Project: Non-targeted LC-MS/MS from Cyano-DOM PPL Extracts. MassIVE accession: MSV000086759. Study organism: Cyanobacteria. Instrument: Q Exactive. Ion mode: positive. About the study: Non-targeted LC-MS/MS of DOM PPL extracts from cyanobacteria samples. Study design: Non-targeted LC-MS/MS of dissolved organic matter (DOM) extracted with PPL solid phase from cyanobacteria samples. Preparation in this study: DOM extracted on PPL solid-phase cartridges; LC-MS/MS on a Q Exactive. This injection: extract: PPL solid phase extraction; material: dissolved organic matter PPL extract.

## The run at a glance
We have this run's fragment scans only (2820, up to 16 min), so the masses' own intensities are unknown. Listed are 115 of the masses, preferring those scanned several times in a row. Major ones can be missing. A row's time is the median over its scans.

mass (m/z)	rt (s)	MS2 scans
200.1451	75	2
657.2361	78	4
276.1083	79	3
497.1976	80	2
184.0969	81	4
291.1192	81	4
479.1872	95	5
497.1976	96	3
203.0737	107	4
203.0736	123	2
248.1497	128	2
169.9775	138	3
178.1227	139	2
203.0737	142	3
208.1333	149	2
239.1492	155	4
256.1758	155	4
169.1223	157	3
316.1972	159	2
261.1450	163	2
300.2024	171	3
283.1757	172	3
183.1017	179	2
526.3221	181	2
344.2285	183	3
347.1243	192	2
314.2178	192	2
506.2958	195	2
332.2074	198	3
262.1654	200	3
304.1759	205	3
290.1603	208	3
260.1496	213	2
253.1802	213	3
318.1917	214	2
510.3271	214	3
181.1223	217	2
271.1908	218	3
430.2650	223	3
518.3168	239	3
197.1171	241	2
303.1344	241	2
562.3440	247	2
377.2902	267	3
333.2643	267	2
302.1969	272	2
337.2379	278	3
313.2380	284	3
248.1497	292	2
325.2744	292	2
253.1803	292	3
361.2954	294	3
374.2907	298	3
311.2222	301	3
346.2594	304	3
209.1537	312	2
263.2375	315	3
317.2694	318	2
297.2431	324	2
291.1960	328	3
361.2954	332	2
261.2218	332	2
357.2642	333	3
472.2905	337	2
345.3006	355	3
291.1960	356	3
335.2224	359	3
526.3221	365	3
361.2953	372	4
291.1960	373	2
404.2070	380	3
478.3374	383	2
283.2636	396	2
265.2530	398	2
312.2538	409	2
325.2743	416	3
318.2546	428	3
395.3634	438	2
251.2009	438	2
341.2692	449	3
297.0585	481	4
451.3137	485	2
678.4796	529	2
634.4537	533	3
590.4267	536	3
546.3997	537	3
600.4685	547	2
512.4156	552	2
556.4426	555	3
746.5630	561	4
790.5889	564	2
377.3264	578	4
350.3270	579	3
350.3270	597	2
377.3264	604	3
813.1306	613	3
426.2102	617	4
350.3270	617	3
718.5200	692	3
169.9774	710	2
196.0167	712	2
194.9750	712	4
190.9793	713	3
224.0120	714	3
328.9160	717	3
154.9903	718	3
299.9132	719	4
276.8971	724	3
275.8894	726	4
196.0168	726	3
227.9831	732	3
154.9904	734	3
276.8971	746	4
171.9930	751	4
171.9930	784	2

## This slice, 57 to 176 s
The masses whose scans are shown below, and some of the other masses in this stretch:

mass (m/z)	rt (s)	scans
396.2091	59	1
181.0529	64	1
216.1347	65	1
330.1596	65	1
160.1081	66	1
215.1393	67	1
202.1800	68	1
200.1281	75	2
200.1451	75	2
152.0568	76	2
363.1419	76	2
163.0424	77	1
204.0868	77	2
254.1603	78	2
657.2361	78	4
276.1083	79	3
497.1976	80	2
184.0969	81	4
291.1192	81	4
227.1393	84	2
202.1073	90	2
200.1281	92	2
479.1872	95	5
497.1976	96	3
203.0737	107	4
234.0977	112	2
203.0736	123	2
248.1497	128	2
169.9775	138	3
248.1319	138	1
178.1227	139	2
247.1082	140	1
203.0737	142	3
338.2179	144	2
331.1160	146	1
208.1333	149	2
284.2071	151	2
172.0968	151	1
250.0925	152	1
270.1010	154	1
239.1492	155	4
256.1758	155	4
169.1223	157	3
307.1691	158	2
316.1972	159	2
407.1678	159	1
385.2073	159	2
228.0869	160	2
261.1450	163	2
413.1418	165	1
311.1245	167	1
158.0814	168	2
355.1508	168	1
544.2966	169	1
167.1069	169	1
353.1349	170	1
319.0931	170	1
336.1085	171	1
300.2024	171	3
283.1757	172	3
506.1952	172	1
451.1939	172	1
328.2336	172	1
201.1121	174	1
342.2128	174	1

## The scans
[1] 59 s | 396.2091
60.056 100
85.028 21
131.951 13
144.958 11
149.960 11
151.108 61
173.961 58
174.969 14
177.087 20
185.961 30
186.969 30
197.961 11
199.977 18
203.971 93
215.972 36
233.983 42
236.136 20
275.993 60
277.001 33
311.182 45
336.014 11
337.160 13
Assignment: Low-mass fragments fit 151.108 C5H15N2O3+, 85.028 C4H5O2+. No confident formula. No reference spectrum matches.

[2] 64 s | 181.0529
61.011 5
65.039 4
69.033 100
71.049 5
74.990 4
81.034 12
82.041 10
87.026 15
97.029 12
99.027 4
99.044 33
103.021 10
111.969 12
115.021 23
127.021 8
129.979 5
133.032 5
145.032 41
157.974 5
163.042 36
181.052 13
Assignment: Ion C6H13O4S+, likely [M+H]+ of C6H12O4S; structure open. Confidence 0.71.
Peak assignments: 61.011 C2H5S+; 65.039 C5H5+; 69.033 C4H5O+; 71.049 C4H7O+; 74.990 C2H3OS+; 81.034 C5H5O+; 87.026 C4H7S+ (C2H6O4 lost); 97.029 C5H5O2+; 99.027 C5H7S+; 99.044 C5H7O2+; 103.021 C4H7OS+ (C2H6O3 lost); 115.021 C5H7OS+; 127.021 C6H7OS+ (3 H2O lost); 133.032 C5H9O2S+ (CH4O2 lost); 145.032 C6H9O2S+ (2 H2O lost); 163.042 C6H11O3S+ (H2O lost); 181.052 C6H13O4S+ precursor

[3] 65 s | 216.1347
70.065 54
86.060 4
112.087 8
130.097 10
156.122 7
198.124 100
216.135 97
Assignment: Composition C9H18N3O3+; not identified further. Confidence 0.97.
Peak assignments: 70.065 C4H8N+; 86.060 C4H8NO+; 112.087 C5H10N3+; 130.097 C5H12N3O+ (C4H6O2 lost); 198.124 C9H16N3O2+ (H2O lost); 216.135 C9H18N3O3+ precursor

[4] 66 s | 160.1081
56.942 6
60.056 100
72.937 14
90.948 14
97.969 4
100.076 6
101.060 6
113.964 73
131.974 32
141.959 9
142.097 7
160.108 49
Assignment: Ion C6H14N3O2+, likely [M+H]+ of C6H13N3O2; structure open.

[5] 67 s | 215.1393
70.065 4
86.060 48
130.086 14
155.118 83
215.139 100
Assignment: Ion C10H19N2O3+, likely [M+H]+ of C10H18N2O3; structure open. Confidence 0.87.
Peak assignments: 70.065 C4H8N+; 86.060 C4H8NO+; 130.086 C6H12NO2+ (C4H7NO lost); 155.118 C8H15N2O+ (C2H4O2 lost); 215.139 C10H19N2O3+ precursor
Possible structures for C10H18N2O3 [M+H]+ (probability): 12% H-Pro-Val-OH, CC(C)C(NC(=O)C1CCCN1)C(=O)O; 88% none of these

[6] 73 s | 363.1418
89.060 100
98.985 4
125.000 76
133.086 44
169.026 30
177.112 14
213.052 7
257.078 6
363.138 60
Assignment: Tentative formulas, best first: C12H28O10P+, score 0.80; C17H24NaO7+, score 0.20. Top candidate: [M+H]+ of C12H27O10P. Under C12H28O10P+: fragments: 257.078 C8H18O7P+, 213.052 C6H14O6P+, 177.112 C8H17O4+, 169.026 C4H10O5P+, 133.086 C6H13O3+, 125.000 C2H6O4P+, 98.985 H4O4P+, 89.060 C4H9O2+. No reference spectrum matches.

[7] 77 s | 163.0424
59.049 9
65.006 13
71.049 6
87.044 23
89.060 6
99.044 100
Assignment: Ion C6H11O3S+, likely [M+H]+ of C6H10O3S; structure open. Confidence 0.79.
Peak assignments: 59.049 C3H7O+; 65.006 CH5OS+ (C5H6O2 lost); 71.049 C4H7O+ (C2H4O2S lost); 87.044 C4H7O2+ (C2H4OS lost); 89.060 C4H9O2+ (C2H2OS lost); 99.044 C5H7O2+ (CH4OS lost)
Possible structures for C6H10O3S [M+H]+ (probability): 10% C[S+]([O-])CCC=CC(=O)O (in silico); 90% none of these

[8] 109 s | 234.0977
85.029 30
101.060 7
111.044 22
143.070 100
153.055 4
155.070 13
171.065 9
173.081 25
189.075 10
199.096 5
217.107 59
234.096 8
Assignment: Composition C9H16NO6+; not identified further. Confidence 0.98.
Peak assignments: 85.029 C4H5O2+; 101.060 C5H9O2+; 111.044 C6H7O2+; 143.070 C7H11O3+ (C2H5NO3 lost); 153.055 C8H9O3+; 155.070 C8H11O3+ (CH5NO3 lost); 171.065 C8H11O4+ (CH5NO2 lost); 173.081 C8H13O4+ (CH3NO2 lost); 189.075 C8H13O5+ (CH3NO lost); 234.096 C9H16NO6+ precursor

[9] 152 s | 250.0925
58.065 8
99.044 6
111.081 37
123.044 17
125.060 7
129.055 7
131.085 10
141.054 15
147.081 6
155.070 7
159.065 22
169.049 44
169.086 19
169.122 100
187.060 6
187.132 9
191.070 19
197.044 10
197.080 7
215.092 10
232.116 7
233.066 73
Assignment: Best ion formula, uncertain: C9H16NO7+. Confidence 0.79.
Peak assignments: 58.065 C3H8N+; 99.044 C5H7O2+; 111.081 C7H11O+; 123.044 C7H7O2+; 125.060 C7H9O2+; 129.055 C6H9O3+; 141.054 C7H9O3+; 155.070 C8H11O3+ (CH5NO4 lost); 159.065 C7H11O4+ (C2H5NO3 lost); 169.049 C8H9O4+; 187.060 C8H11O5+ (CH5NO2 lost); 197.044 C9H9O5+ (2 H2O + NH3 lost); 233.066 C9H13O7+ (NH3 lost)

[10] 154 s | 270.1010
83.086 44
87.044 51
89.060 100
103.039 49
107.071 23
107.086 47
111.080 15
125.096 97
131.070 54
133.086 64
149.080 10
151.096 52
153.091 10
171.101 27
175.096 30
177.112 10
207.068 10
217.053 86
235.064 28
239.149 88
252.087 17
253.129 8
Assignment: Ion C9H20NO6S+, likely [M+NH4]+ of C9H16O6S; structure open. Confidence 0.98.
Peak assignments: 83.086 C6H11+; 87.044 C4H7O2+; 89.060 C4H9O2+; 103.039 C4H7O3+; 107.071 C4H11O3+; 107.086 C8H11+; 111.080 C7H11O+; 125.096 C8H13O+; 131.070 C6H11O3+; 133.086 C6H13O3+; 149.080 C6H13O4+; 151.096 C6H15O4+; 171.101 C9H15O3+; 175.096 C8H15O4+ (CH5NO2S lost); 177.112 C8H17O4+ (CH3NO2S lost); 207.068 C8H15O4S+ (CH5NO2 lost); 217.053 C9H13O4S+ (2 H2O + NH3 lost); 235.064 C9H15O5S+ (H2O + NH3 lost)

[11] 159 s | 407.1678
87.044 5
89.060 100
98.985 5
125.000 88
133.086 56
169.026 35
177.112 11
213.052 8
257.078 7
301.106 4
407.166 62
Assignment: Ion C14H32O11P+, likely [M+H]+ of C14H31O11P; structure open. Confidence 0.99. Class: Organic phosphoric acids and derivatives.
Peak assignments: 87.044 C4H7O2+; 89.060 C4H9O2+; 98.985 H4O4P+; 125.000 C2H6O4P+; 133.086 C6H13O3+; 169.026 C4H10O5P+; 177.112 C8H17O4+; 213.052 C6H14O6P+; 257.078 C8H18O7P+; 301.106 C10H22O8P+; 407.166 C14H32O11P+ precursor
Possible structures for C14H31O11P [M+H]+ (probability): 20% O=P(O)(O)OCCOCCOCCOCCOCCOCCOCCO (in silico); 80% none of these

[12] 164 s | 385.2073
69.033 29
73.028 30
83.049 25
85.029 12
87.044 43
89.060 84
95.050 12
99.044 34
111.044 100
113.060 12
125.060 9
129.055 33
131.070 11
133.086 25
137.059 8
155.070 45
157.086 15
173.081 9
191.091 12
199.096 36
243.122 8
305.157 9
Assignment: Ion C16H33O10+, likely [M+H]+ of C16H32O10; structure open. Confidence 0.92.
Peak assignments: 69.033 C4H5O+; 73.028 C3H5O2+; 83.049 C5H7O+; 85.029 C4H5O2+; 87.044 C4H7O2+; 89.060 C4H9O2+; 95.050 C6H7O+; 99.044 C5H7O2+; 111.044 C6H7O2+; 113.060 C6H9O2+; 125.060 C7H9O2+; 129.055 C6H9O3+; 131.070 C6H11O3+; 133.086 C6H13O3+; 137.059 C8H9O2+; 155.070 C8H11O3+; 157.086 C8H13O3+; 173.081 C8H13O4+; 191.091 C8H15O5+; 199.096 C10H15O4+

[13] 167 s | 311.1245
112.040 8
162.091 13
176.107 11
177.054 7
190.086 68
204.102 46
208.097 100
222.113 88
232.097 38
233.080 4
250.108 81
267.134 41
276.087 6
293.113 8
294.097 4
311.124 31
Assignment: Composition C14H19N2O6+; not identified further. Confidence 0.98.
Peak assignments: 112.040 C5H6NO2+; 162.091 C10H12NO+; 176.107 C11H14NO+; 177.054 C10H9O3+; 190.086 C11H12NO2+; 204.102 C12H14NO2+; 208.097 C11H14NO3+; 222.113 C12H16NO3+ (C2H3NO3 lost); 232.097 C13H14NO3+ (CH5NO3 lost); 250.108 C13H16NO4+ (CH3NO2 lost); 267.134 C13H19N2O4+ (CO2 lost); 276.087 C14H14NO5+ (H2O + NH3 lost); 293.113 C14H17N2O5+ (H2O lost); 294.097 C14H16NO6+ (NH3 lost); 311.124 C14H19N2O6+ precursor

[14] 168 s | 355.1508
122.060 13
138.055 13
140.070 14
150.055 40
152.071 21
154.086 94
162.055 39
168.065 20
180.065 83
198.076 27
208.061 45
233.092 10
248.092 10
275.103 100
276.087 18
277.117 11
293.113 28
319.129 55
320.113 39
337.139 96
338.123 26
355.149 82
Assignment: Ion C16H23N2O7+, likely [M+H]+ of C16H22N2O7; structure open. Confidence 0.84.
Peak assignments: 122.060 C7H8NO+; 138.055 C7H8NO2+; 140.070 C7H10NO2+; 150.055 C8H8NO2+; 152.071 C8H10NO2+; 154.086 C8H12NO2+; 162.055 C9H8NO2+; 168.065 C8H10NO3+; 180.065 C9H10NO3+; 198.076 C9H12NO4+; 208.061 C10H10NO4+; 233.092 C12H13N2O3+; 248.092 C13H14NO4+; 275.103 C14H15N2O4+; 276.087 C14H14NO5+; 293.113 C14H17N2O5+ (C2H6O2 lost); 319.129 C16H19N2O5+ (2 H2O lost); 320.113 C16H18NO6+ (H2O + NH3 lost); 337.139 C16H21N2O6+ (H2O lost); 338.123 C16H20NO7+ (NH3 lost); 355.149 C16H23N2O7+ precursor

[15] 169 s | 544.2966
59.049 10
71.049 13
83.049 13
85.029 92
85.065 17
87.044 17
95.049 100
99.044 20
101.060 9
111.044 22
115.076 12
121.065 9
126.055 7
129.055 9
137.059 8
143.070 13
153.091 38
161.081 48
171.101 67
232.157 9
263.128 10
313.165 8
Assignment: Tentative formulas, best first: C23H46NO13+, score 0.81. Top candidate: [M+NH4]+ of C23H42O13. Under C23H46NO13+: fragment formulas: 263.128 C15H19O4+, 171.101 C9H15O3+, 161.081 C7H13O4+, 153.091 C9H13O2+, 143.070 C7H11O3+, 137.059 C8H9O2+, 129.055 C6H9O3+, 121.065 C8H9O+, 115.076 C6H11O2+, 111.044 C6H7O2+, 101.060 C5H9O2+, 99.044 C5H7O2+, 95.049 C6H7O+, 87.044 C4H7O2+, 85.065 C5H9O+, 85.029 C4H5O2+, 83.049 C5H7O+, 71.049 C4H7O+, 59.049 C3H7O+. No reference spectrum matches.

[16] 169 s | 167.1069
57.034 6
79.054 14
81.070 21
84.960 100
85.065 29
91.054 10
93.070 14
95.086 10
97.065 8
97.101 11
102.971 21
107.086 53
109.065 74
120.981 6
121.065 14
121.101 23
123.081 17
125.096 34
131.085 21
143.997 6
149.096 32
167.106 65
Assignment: Ion C10H15O2+, likely [M+H]+ of C10H14O2; structure open. Confidence 0.82.
Peak assignments: 57.034 C3H5O+; 79.054 C6H7+ (C4H8O2 lost); 81.070 C6H9+ (C4H6O2 lost); 85.065 C5H9O+ (C5H6O lost); 91.054 C7H7+ (C3H8O2 lost); 93.070 C7H9+ (C3H6O2 lost); 95.086 C7H11+ (C3H4O2 lost); 97.065 C6H9O+ (C4H6O lost); 97.101 C7H13+ (C3H2O2 lost); 107.086 C8H11+ (C2H4O2 lost); 109.065 C7H9O+ (C3H6O lost); 121.065 C8H9O+ (C2H6O lost); 121.101 C9H13+ (CH2O2 lost); 123.081 C8H11O+ (C2H4O lost); 125.096 C8H13O+ (C2H2O lost); 131.085 C10H11+ (2 H2O lost); 149.096 C10H13O+ (H2O lost); 167.106 C10H15O2+ precursor

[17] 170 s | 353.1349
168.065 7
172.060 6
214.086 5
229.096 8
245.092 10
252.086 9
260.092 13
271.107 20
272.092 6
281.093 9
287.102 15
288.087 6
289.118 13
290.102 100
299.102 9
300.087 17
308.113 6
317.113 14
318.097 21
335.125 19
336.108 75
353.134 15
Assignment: Composition C16H21N2O7+; not identified further. Confidence 0.99.
Peak assignments: 168.065 C8H10NO3+; 172.060 C7H10NO4+; 214.086 C13H12NO2+; 229.096 C13H13N2O2+; 245.092 C13H13N2O3+; 260.092 C14H14NO4+ (C2H7NO3 lost); 271.107 C15H15N2O3+; 272.092 C15H14NO4+; 281.093 C16H13N2O3+; 287.102 C15H15N2O4+; 288.087 C15H14NO5+; 289.118 C15H17N2O4+ (CH2O2 + H2O lost); 290.102 C15H16NO5+ (CH5NO2 lost); 299.102 C16H15N2O4+ (3 H2O lost); 300.087 C16H14NO5+ (2 H2O + NH3 lost); 308.113 C15H18NO6+ (CH3NO lost); 317.113 C16H17N2O5+ (2 H2O lost); 318.097 C16H16NO6+ (H2O + NH3 lost); 335.125 C16H19N2O6+ (H2O lost); 336.108 C16H18NO7+ (NH3 lost); 353.134 C16H21N2O7+ precursor

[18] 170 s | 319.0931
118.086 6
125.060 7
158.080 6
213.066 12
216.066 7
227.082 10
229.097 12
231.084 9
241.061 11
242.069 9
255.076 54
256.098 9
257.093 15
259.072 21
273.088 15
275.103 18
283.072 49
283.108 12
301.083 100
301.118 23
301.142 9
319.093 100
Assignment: Ion C15H15N2O6+, likely [M+H]+ of C15H14N2O6; structure open. Confidence 0.84.
Peak assignments: 125.060 C7H9O2+; 213.066 C12H9N2O2+; 216.066 C12H10NO3+; 227.082 C13H11N2O2+ (C2H4O4 lost); 229.097 C13H13N2O2+ (C2H2O4 lost); 241.061 C13H9N2O3+ (C2H6O3 lost); 255.076 C14H11N2O3+ (CH2O2 + H2O lost); 257.093 C14H13N2O3+ (CH2O3 lost); 259.072 C13H11N2O4+ (C2H4O2 lost); 273.088 C14H13N2O4+ (CH2O2 lost); 275.103 C14H15N2O4+ (CO2 lost); 283.072 C15H11N2O4+ (2 H2O lost); 319.093 C15H15N2O6+ precursor

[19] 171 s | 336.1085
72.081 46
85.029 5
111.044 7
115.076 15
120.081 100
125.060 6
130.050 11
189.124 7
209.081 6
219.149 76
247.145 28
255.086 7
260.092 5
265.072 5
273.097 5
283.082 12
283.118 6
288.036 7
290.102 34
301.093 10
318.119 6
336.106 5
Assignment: Best ion formula, uncertain: C16H18NO7+. Confidence 0.81.
Peak assignments: 72.081 C4H10N+; 85.029 C4H5O2+; 111.044 C6H7O2+; 115.076 C6H11O2+; 120.081 C8H10N+; 125.060 C7H9O2+; 130.050 C5H8NO3+; 209.081 C11H13O4+; 255.086 C12H15O6+ (C4H3NO lost); 260.092 C14H14NO4+ (C2H4O3 lost); 283.082 C13H15O7+ (C3H3N lost); 290.102 C15H16NO5+ (CH2O2 lost); 336.106 C16H18NO7+ precursor

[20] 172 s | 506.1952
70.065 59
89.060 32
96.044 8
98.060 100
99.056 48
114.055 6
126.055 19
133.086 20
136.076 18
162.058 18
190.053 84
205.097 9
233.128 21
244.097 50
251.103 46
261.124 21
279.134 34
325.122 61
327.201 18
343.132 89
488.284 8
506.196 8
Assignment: Low-mass fragments fit 136.076 C8H10NO+, 133.086 C6H13O3+, 126.055 C6H8NO2+, 114.055 C5H8NO2+, 99.056 C4H7N2O+, 98.060 C5H8NO+, 96.044 C5H6NO+, 89.060 C4H9O2+, 70.065 C4H8N+. No confident formula. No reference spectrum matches.

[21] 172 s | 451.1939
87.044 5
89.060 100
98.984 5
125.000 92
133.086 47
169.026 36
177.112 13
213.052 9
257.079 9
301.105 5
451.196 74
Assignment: Ion C16H36O12P+, likely [M+H]+ of C16H35O12P; structure open. Confidence 0.93. Class: Organic phosphoric acids and derivatives.
Peak assignments: 87.044 C4H7O2+; 89.060 C4H9O2+; 98.984 H4O4P+; 125.000 C2H6O4P+; 133.086 C6H13O3+; 169.026 C4H10O5P+; 177.112 C8H17O4+; 213.052 C6H14O6P+; 257.079 C8H18O7P+; 301.105 C10H22O8P+; 451.196 C16H36O12P+ precursor
Possible structures for C16H35O12P [M+H]+ (probability): 10% O=P(O)(O)OCCOCCOCCOCCOCCOCCOCCOCCO (in silico); 6% O=P(O)(OCCOCCOCCOCCO)OCCOCCOCCOCCO (in silico); 84% none of these

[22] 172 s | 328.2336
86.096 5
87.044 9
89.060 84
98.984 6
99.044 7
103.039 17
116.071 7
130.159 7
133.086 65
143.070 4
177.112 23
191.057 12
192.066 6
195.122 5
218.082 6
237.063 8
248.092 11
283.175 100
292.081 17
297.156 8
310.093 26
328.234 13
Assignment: [M+NH4]+ of C14H30O7; best candidate, uncertain: CCOCCOCCOCCOCCOCCOCCO. Confidence 0.58. Class: Organooxygen compounds.
Peak assignments: 87.044 C4H7O2+; 89.060 C4H9O2+; 99.044 C5H7O2+; 103.039 C4H7O3+; 133.086 C6H13O3+; 143.070 C7H11O3+; 177.112 C8H17O4+; 195.122 C8H19O5+; 283.175 C12H27O7+ (C2H7N lost); 328.234 C14H34NO7+ precursor
Possible structures for C14H30O7 [M+NH4]+ (probability): 58% CCOCCOCCOCCOCCOCCOCCO; 42% none of these

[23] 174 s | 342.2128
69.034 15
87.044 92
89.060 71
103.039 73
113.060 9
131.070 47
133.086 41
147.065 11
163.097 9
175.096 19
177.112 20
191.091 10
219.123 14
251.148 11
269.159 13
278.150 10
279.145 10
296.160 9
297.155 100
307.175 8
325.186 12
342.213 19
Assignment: [M+NH4]+ of C14H28O8; a weak lead is CCOC(=O)COCCOCCOCCOCCOCCO or something close to it. Confidence 0.51.
Peak assignments: 69.034 C4H5O+; 87.044 C4H7O2+; 89.060 C4H9O2+; 103.039 C4H7O3+; 113.060 C6H9O2+; 131.070 C6H11O3+; 133.086 C6H13O3+; 147.065 C6H11O4+; 163.097 C7H15O4+; 175.096 C8H15O4+; 177.112 C8H17O4+; 251.148 C11H23O6+ (C3H9NO2 lost); 269.159 C11H25O7+ (C3H7NO lost); 297.155 C12H25O8+ (C2H7N lost); 307.175 C14H27O7+ (H2O + NH3 lost); 325.186 C14H29O8+ (NH3 lost); 342.213 C14H32NO8+ precursor
Possible structures for C14H28O8 [M+NH4]+ (probability): 42% CCOC(=O)COCCOCCOCCOCCOCCO; 58% none of these

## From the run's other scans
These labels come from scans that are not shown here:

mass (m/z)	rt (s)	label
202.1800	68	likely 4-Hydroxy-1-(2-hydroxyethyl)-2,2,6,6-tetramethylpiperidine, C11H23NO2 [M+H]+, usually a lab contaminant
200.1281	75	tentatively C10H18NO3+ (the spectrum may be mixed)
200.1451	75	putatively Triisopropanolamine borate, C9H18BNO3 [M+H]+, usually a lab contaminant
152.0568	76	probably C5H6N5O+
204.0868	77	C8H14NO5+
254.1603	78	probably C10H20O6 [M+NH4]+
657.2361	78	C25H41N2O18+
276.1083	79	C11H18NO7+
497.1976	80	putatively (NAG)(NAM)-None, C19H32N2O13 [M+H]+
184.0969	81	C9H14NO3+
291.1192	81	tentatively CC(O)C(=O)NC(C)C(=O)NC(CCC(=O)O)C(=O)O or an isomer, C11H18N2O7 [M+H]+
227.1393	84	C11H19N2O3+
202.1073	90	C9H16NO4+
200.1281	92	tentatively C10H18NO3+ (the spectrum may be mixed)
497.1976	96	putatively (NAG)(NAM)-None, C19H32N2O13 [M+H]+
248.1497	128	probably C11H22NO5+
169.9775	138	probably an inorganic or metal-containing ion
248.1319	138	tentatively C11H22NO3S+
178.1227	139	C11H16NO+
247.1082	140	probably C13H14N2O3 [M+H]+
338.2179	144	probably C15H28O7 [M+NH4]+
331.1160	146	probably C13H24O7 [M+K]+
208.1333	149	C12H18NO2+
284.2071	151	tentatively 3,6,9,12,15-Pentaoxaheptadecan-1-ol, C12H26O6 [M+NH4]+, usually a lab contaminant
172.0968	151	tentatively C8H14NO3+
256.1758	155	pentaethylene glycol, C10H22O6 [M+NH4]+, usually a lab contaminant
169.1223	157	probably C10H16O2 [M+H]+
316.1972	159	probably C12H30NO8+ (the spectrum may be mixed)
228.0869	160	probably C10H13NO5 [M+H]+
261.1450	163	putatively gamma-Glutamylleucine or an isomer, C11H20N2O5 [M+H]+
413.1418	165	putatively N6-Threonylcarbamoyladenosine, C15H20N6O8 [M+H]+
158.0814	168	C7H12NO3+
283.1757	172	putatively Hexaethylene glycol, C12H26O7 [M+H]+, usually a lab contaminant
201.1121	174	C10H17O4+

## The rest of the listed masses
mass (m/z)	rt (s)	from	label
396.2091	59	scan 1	unknown
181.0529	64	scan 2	probably C6H12O4S [M+H]+
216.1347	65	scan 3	C9H18N3O3+
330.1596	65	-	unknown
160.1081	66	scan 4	probably C6H13N3O2 [M+H]+
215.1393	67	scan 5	probably C10H18N2O3 [M+H]+
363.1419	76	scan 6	unknown
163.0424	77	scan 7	probably C6H10O3S [M+H]+
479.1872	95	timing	probably [M+H-H2O]+ of the molecule that gives 497.1976 (putatively (NAG)(NAM)-None)
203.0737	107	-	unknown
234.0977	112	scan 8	C9H16NO6+
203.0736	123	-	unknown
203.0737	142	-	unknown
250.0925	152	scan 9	tentatively C9H16NO7+
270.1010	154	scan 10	probably C9H16O6S [M+NH4]+
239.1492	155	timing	probably [M+H]+ of the molecule that gives 256.1758 (pentaethylene glycol), usually a lab contaminant
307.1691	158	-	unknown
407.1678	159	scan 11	probably C14H31O11P [M+H]+
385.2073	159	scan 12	probably C16H32O10 [M+H]+
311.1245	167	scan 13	C14H19N2O6+
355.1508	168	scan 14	probably C16H22N2O7 [M+H]+
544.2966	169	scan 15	unknown
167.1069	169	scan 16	probably C10H14O2 [M+H]+
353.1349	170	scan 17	C16H21N2O7+
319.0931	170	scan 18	probably C15H14N2O6 [M+H]+
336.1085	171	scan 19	tentatively C16H18NO7+
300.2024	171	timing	probably [M+NH4]+ of the molecule that gives 283.1757 (putatively Hexaethylene glycol), usually a lab contaminant
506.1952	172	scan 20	unknown
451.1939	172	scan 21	probably C16H35O12P [M+H]+
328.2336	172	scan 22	tentatively CCOCCOCCOCCOCCOCCOCCO, C14H30O7 [M+NH4]+, usually a lab contaminant
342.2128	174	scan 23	tentatively CCOC(=O)COCCOCCOCCOCCOCCO or an isomer, C14H28O8 [M+NH4]+, usually a lab contaminant

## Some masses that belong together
- At 96 s, 2 masses probably come from one molecule, putatively (NAG)(NAM)-None (C19H32N2O13): 497.1976 [M+H]+ and 479.1872 [M+H-H2O]+.
- At 155 s, 2 masses probably come from one molecule, pentaethylene glycol (C10H22O6), usually a lab contaminant: 256.1758 [M+NH4]+ and 239.1492 [M+H]+.
- At 172 s, 2 masses probably come from one molecule, putatively Hexaethylene glycol (C12H26O7), usually a lab contaminant: 283.1757 [M+H]+ and 300.2024 [M+NH4]+.